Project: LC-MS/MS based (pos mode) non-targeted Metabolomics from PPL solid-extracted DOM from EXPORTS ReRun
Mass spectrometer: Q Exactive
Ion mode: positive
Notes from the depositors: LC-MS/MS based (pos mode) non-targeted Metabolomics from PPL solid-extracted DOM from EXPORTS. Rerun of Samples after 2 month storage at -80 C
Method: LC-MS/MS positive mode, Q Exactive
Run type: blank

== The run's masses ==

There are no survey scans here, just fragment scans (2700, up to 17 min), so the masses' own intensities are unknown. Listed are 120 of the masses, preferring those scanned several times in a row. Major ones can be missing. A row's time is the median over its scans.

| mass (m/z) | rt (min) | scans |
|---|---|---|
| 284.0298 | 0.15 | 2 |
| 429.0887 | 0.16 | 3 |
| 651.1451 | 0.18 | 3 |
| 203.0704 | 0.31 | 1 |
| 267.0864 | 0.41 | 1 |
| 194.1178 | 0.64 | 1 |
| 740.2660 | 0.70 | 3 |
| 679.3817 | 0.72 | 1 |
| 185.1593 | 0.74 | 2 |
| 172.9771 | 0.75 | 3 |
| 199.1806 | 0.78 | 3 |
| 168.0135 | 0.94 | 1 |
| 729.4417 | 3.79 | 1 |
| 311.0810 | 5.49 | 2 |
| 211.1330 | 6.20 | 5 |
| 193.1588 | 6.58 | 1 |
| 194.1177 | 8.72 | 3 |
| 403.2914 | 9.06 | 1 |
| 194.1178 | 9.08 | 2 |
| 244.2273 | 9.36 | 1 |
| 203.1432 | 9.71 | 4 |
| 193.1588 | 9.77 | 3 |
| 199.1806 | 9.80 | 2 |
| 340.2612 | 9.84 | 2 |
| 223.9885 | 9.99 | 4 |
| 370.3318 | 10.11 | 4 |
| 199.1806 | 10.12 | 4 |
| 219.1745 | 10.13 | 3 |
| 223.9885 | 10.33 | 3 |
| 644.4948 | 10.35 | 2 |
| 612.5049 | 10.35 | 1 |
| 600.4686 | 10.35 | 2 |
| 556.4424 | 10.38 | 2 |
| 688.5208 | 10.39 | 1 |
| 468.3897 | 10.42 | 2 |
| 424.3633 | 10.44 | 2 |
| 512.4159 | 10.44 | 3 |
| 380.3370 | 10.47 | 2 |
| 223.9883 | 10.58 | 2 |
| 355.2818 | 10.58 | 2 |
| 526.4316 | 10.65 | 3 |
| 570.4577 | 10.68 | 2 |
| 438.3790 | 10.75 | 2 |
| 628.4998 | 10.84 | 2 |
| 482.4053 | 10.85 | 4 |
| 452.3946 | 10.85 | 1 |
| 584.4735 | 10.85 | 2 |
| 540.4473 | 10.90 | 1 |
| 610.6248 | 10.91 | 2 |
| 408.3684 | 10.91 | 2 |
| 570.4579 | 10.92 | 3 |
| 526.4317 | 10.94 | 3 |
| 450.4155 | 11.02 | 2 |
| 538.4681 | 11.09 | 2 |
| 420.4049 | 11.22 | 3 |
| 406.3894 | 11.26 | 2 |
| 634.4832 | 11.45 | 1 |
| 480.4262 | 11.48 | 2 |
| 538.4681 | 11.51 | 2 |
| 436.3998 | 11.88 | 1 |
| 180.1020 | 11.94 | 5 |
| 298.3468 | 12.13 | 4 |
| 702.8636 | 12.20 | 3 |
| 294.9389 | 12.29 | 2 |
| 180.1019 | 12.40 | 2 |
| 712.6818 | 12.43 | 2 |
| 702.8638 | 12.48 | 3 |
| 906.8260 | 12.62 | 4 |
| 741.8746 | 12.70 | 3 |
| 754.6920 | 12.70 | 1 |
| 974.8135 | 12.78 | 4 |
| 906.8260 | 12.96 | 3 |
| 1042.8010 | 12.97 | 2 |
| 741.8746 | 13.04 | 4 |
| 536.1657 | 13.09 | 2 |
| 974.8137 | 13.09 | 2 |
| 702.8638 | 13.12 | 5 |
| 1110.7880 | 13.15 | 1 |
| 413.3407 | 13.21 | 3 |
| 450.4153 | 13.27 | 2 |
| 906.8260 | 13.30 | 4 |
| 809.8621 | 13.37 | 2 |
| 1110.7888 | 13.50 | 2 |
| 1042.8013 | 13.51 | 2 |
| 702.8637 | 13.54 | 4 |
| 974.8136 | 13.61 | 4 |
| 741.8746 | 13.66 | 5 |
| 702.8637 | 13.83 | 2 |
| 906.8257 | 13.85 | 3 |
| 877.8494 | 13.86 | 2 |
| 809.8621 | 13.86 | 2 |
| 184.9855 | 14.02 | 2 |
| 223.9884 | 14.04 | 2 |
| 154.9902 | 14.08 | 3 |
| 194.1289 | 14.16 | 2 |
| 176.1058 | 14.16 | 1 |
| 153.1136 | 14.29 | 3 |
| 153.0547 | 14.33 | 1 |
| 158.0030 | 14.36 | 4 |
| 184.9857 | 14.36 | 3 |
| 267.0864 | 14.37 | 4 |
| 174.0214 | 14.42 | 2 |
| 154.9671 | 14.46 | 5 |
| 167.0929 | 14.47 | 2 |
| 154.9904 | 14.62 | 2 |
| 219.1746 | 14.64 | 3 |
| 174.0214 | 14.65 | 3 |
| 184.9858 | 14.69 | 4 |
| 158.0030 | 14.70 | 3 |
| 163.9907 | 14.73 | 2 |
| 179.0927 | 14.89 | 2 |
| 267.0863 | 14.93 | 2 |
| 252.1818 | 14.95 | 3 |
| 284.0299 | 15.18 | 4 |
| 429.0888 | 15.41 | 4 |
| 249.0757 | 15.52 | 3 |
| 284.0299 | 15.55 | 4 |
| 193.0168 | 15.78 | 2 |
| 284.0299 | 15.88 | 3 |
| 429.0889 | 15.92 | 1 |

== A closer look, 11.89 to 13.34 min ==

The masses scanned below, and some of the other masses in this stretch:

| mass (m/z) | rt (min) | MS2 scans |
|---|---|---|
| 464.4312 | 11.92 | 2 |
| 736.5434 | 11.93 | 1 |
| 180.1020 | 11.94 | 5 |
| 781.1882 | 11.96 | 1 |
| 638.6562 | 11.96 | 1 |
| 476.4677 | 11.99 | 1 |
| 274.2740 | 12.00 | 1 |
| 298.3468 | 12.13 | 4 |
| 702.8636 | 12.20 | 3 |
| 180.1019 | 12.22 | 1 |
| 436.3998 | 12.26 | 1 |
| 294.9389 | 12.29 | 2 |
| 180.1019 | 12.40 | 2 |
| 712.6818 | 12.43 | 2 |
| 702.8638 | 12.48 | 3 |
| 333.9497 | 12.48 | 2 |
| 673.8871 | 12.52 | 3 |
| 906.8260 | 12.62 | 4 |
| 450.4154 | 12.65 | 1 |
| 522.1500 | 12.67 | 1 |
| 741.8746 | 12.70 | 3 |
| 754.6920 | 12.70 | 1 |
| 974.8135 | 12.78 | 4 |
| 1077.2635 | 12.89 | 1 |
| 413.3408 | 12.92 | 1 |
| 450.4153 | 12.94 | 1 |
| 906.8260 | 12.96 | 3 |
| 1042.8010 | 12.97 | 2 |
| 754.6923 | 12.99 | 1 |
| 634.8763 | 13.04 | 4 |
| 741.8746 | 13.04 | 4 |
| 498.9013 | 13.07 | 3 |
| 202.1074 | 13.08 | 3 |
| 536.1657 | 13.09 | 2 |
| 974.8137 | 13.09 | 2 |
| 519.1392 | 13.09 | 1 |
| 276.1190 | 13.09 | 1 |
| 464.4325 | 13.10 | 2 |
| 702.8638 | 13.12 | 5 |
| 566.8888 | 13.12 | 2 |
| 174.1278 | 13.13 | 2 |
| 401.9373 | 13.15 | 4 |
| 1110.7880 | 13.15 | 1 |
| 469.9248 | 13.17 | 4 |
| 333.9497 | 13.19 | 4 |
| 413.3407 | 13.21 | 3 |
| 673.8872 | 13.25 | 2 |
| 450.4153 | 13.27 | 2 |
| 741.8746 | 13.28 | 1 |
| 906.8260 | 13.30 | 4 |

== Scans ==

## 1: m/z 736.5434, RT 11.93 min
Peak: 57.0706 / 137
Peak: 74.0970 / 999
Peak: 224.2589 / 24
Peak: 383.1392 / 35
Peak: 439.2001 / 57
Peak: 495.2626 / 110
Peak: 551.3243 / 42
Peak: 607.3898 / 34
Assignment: Small ions: 74.0970 C4H12N+, 57.0706 C4H9+.

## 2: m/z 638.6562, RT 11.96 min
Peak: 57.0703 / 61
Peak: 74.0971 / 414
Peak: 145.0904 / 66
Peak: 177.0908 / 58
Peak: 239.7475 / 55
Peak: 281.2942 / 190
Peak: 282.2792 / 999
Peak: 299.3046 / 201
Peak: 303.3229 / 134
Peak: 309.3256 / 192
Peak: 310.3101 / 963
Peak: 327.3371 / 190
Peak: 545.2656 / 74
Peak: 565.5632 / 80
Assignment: Small ions: 74.0971 C4H12N+, 57.0703 C4H9+.

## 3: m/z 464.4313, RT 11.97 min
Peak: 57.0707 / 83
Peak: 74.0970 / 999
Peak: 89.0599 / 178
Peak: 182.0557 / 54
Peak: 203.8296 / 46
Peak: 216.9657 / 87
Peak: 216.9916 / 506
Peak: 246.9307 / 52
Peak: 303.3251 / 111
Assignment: The ion is C26H58NO5+. Confidence 0.97. Class: Organooxygen compounds. This scan alone may not settle the call.

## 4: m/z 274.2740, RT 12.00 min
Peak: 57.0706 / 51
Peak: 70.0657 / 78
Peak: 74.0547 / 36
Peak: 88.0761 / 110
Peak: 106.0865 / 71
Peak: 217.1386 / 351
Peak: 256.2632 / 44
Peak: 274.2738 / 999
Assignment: Precursor loses H2O to 256.2632. The ion is C16H36NO2+.

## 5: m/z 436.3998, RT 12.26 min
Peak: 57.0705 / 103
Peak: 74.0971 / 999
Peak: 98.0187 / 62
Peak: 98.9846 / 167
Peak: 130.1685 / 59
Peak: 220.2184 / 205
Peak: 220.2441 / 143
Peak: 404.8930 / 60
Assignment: Small ions: 74.0971 C4H12N+, 57.0705 C4H9+.

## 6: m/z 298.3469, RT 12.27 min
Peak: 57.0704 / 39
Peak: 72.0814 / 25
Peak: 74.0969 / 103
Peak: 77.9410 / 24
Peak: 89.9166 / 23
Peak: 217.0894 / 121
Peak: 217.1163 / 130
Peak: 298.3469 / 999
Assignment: The ion is C20H44N+.

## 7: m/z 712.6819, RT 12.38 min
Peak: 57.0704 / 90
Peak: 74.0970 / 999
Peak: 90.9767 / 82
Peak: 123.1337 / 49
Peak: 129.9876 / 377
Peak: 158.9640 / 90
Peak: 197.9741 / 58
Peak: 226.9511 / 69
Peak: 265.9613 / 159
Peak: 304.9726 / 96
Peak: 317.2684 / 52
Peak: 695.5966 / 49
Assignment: Small ions: 74.0970 C4H12N+, 57.0704 C4H9+.

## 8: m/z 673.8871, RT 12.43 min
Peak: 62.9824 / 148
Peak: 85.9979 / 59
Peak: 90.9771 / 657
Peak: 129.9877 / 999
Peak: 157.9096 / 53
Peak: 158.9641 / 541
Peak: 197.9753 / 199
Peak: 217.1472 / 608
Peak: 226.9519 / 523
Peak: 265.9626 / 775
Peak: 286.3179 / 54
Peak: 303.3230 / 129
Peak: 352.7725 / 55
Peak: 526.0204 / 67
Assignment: Reads as inorganic or metal-containing ion. Confidence 0.80.

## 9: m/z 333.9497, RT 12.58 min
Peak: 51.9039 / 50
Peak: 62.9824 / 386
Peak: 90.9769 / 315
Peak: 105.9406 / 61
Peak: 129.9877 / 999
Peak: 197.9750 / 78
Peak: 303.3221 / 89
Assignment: Reads as inorganic or metal-containing ion. Confidence 0.80.

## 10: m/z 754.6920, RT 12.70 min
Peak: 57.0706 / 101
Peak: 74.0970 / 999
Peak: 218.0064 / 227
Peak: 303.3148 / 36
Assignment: The ion is C46H92NO6+. Confidence 0.95.

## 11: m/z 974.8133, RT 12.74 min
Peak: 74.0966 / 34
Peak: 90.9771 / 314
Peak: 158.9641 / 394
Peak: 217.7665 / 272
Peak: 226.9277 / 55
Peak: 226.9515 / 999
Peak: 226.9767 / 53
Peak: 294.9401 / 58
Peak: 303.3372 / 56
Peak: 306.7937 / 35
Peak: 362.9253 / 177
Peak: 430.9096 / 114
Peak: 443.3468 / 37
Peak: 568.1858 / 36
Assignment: Reads as salt cluster ion. Confidence 0.88.

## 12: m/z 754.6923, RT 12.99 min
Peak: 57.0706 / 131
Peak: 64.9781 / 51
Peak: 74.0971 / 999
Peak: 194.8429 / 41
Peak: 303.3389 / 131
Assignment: The ion is C46H92NO6+. Confidence 0.96.

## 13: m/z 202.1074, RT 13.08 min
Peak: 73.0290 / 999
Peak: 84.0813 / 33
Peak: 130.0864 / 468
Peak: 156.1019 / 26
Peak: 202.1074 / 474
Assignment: The ion is C9H16NO4+. Confidence 0.99. Class: Carboxylic acids and derivatives.

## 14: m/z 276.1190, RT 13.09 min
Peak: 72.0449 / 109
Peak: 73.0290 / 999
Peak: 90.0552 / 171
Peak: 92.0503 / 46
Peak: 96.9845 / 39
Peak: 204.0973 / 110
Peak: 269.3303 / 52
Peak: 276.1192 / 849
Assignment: The ion is C10H18N3O6+. Confidence 0.96.

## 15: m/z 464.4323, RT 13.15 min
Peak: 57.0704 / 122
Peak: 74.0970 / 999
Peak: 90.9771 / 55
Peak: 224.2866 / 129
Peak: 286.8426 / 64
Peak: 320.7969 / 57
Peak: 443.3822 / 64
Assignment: Small ions: 74.0970 C4H12N+, 57.0704 C4H9+.

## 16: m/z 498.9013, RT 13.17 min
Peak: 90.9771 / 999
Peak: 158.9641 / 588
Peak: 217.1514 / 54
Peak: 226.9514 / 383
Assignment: Reads as salt cluster ion. Confidence 0.96.

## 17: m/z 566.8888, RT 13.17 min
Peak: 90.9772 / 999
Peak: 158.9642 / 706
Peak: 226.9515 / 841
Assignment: Reads as salt cluster ion. Confidence 0.80.

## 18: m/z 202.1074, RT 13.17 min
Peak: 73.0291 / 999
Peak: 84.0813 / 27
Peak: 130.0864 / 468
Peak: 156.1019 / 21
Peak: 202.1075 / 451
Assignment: The ion is C9H16NO4+. Confidence 0.99. Class: Carboxylic acids and derivatives.

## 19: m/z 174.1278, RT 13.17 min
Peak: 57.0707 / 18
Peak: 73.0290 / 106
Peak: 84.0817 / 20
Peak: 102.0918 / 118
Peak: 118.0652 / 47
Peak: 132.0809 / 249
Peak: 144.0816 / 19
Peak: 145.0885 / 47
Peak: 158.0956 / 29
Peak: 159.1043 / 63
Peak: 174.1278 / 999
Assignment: Precursor loses C3H6 to 132.0809, C4H8 to 118.0652. [M+H]+ of C12H15N, probably 2,2,4-Trimethyl-1,2-dihydroquinoline, CC1=CC(C)(C)Nc2ccccc21. Confidence 0.76. Class: Quinolines and derivatives.
Candidates for C12H15N [M+H]+, with the chance of each:
  0.76 2,2,4-Trimethyl-1,2-dihydroquinoline, CC1=CC(C)(C)Nc2ccccc21
  0.24 not listed

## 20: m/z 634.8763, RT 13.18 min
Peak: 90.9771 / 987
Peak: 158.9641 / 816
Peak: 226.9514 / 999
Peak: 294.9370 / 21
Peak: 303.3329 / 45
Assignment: Reads as salt cluster ion. Confidence 0.80.

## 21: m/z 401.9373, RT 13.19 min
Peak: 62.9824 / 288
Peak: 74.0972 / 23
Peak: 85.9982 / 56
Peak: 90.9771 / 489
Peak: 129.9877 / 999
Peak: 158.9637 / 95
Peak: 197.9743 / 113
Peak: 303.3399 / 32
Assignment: Reads as inorganic or metal-containing ion. Confidence 0.80.

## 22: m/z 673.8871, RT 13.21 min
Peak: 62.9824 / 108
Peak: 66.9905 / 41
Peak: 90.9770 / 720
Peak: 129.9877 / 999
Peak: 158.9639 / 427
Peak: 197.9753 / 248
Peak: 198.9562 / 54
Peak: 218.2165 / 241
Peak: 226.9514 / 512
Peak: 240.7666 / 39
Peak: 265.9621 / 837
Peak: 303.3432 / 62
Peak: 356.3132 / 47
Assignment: Reads as inorganic or metal-containing ion. Confidence 0.80.

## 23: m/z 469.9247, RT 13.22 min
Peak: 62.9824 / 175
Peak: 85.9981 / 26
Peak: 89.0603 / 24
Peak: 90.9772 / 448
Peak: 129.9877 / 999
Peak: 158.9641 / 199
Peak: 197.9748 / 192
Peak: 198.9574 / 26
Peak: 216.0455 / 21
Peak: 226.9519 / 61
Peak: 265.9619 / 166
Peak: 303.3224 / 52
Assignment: Reads as inorganic or metal-containing ion. Confidence 0.80.

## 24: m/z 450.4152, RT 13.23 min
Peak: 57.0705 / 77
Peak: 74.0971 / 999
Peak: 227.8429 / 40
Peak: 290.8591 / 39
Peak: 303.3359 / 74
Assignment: Small ions: 74.0971 C4H12N+, 57.0705 C4H9+.

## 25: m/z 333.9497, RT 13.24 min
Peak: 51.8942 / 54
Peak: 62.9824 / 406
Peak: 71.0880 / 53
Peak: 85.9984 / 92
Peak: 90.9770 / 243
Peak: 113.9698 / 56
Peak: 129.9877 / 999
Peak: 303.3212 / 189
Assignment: Reads as inorganic or metal-containing ion. Confidence 0.80.

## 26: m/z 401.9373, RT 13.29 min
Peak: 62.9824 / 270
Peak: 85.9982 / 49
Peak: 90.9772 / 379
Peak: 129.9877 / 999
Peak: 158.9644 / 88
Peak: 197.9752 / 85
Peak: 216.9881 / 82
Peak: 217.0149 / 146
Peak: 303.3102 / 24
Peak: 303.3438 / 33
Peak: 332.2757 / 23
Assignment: Reads as inorganic or metal-containing ion. Confidence 0.80.

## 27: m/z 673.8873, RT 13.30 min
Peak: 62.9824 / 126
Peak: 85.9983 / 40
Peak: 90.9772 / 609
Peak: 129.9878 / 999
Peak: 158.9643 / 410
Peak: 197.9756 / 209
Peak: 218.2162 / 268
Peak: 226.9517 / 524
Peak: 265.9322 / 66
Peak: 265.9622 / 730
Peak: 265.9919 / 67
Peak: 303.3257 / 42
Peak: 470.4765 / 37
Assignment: Reads as inorganic or metal-containing ion. Confidence 0.80.

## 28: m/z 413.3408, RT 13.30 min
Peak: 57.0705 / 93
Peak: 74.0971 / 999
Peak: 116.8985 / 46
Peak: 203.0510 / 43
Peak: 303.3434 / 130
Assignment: Small ions: 74.0971 C4H12N+, 57.0705 C4H9+.

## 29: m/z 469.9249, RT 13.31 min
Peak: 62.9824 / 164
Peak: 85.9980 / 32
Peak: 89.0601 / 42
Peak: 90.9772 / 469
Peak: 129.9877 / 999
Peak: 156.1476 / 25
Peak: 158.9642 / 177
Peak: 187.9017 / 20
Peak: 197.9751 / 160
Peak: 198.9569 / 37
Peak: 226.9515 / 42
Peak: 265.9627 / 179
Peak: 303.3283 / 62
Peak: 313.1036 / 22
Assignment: Reads as inorganic or metal-containing ion. Confidence 0.80.

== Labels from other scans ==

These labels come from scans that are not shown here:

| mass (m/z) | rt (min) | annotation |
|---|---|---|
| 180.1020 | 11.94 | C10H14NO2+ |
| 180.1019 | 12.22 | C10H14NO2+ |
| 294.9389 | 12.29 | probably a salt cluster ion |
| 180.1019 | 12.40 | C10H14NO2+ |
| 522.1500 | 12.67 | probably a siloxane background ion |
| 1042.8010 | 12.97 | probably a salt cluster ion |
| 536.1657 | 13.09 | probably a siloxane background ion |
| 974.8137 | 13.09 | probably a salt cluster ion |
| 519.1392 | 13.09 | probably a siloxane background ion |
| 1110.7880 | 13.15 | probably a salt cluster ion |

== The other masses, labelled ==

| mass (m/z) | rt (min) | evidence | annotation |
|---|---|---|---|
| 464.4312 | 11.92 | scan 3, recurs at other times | probably C26H58NO5+ (perhaps background, or a peak's tail) |
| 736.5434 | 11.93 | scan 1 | unknown |
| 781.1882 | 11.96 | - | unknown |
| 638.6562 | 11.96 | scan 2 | unknown |
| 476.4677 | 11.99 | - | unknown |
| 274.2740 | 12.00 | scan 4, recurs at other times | probably C16H36NO2+ (perhaps background, or a peak's tail) |
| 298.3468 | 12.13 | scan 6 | probably C20H44N+ |
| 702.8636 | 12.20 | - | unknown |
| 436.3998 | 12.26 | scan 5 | unknown |
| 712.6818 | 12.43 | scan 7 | unknown |
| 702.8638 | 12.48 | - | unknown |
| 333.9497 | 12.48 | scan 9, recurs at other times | probably an inorganic or metal-containing ion (perhaps background, or a peak's tail) |
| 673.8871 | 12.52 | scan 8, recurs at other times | probably an inorganic or metal-containing ion (perhaps background, or a peak's tail) |
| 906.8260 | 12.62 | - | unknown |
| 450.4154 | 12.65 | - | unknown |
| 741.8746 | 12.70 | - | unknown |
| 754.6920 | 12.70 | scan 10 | C46H92NO6+ |
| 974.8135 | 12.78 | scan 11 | probably a salt cluster ion |
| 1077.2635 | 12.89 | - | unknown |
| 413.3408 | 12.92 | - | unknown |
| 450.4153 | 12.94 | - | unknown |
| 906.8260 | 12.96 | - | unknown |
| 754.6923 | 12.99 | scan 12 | C46H92NO6+ |
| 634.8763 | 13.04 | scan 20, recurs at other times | probably a salt cluster ion (perhaps background, or a peak's tail) |
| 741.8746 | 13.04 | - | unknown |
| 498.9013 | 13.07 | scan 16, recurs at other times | probably a salt cluster ion (perhaps background, or a peak's tail) |
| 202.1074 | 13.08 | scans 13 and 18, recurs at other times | C9H16NO4+ (perhaps background, or a peak's tail) |
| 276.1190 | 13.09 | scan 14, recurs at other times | C10H18N3O6+ (perhaps background, or a peak's tail) |
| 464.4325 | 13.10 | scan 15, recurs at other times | unknown (perhaps background, or a peak's tail) |
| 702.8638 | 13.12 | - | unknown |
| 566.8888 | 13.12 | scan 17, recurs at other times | probably a salt cluster ion (perhaps background, or a peak's tail) |
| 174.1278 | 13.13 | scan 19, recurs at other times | likely 2,2,4-Trimethyl-1,2-dihydroquinoline, C12H15N [M+H]+, usually a lab contaminant (perhaps background, or a peak's tail) |
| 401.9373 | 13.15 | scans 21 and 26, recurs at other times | probably an inorganic or metal-containing ion (perhaps background, or a peak's tail) |
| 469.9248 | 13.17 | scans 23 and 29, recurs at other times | probably an inorganic or metal-containing ion (perhaps background, or a peak's tail) |
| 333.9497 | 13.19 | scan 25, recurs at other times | probably an inorganic or metal-containing ion (perhaps background, or a peak's tail) |
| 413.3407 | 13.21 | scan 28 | unknown |
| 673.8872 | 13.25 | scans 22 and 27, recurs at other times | probably an inorganic or metal-containing ion (perhaps background, or a peak's tail) |
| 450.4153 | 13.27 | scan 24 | unknown |
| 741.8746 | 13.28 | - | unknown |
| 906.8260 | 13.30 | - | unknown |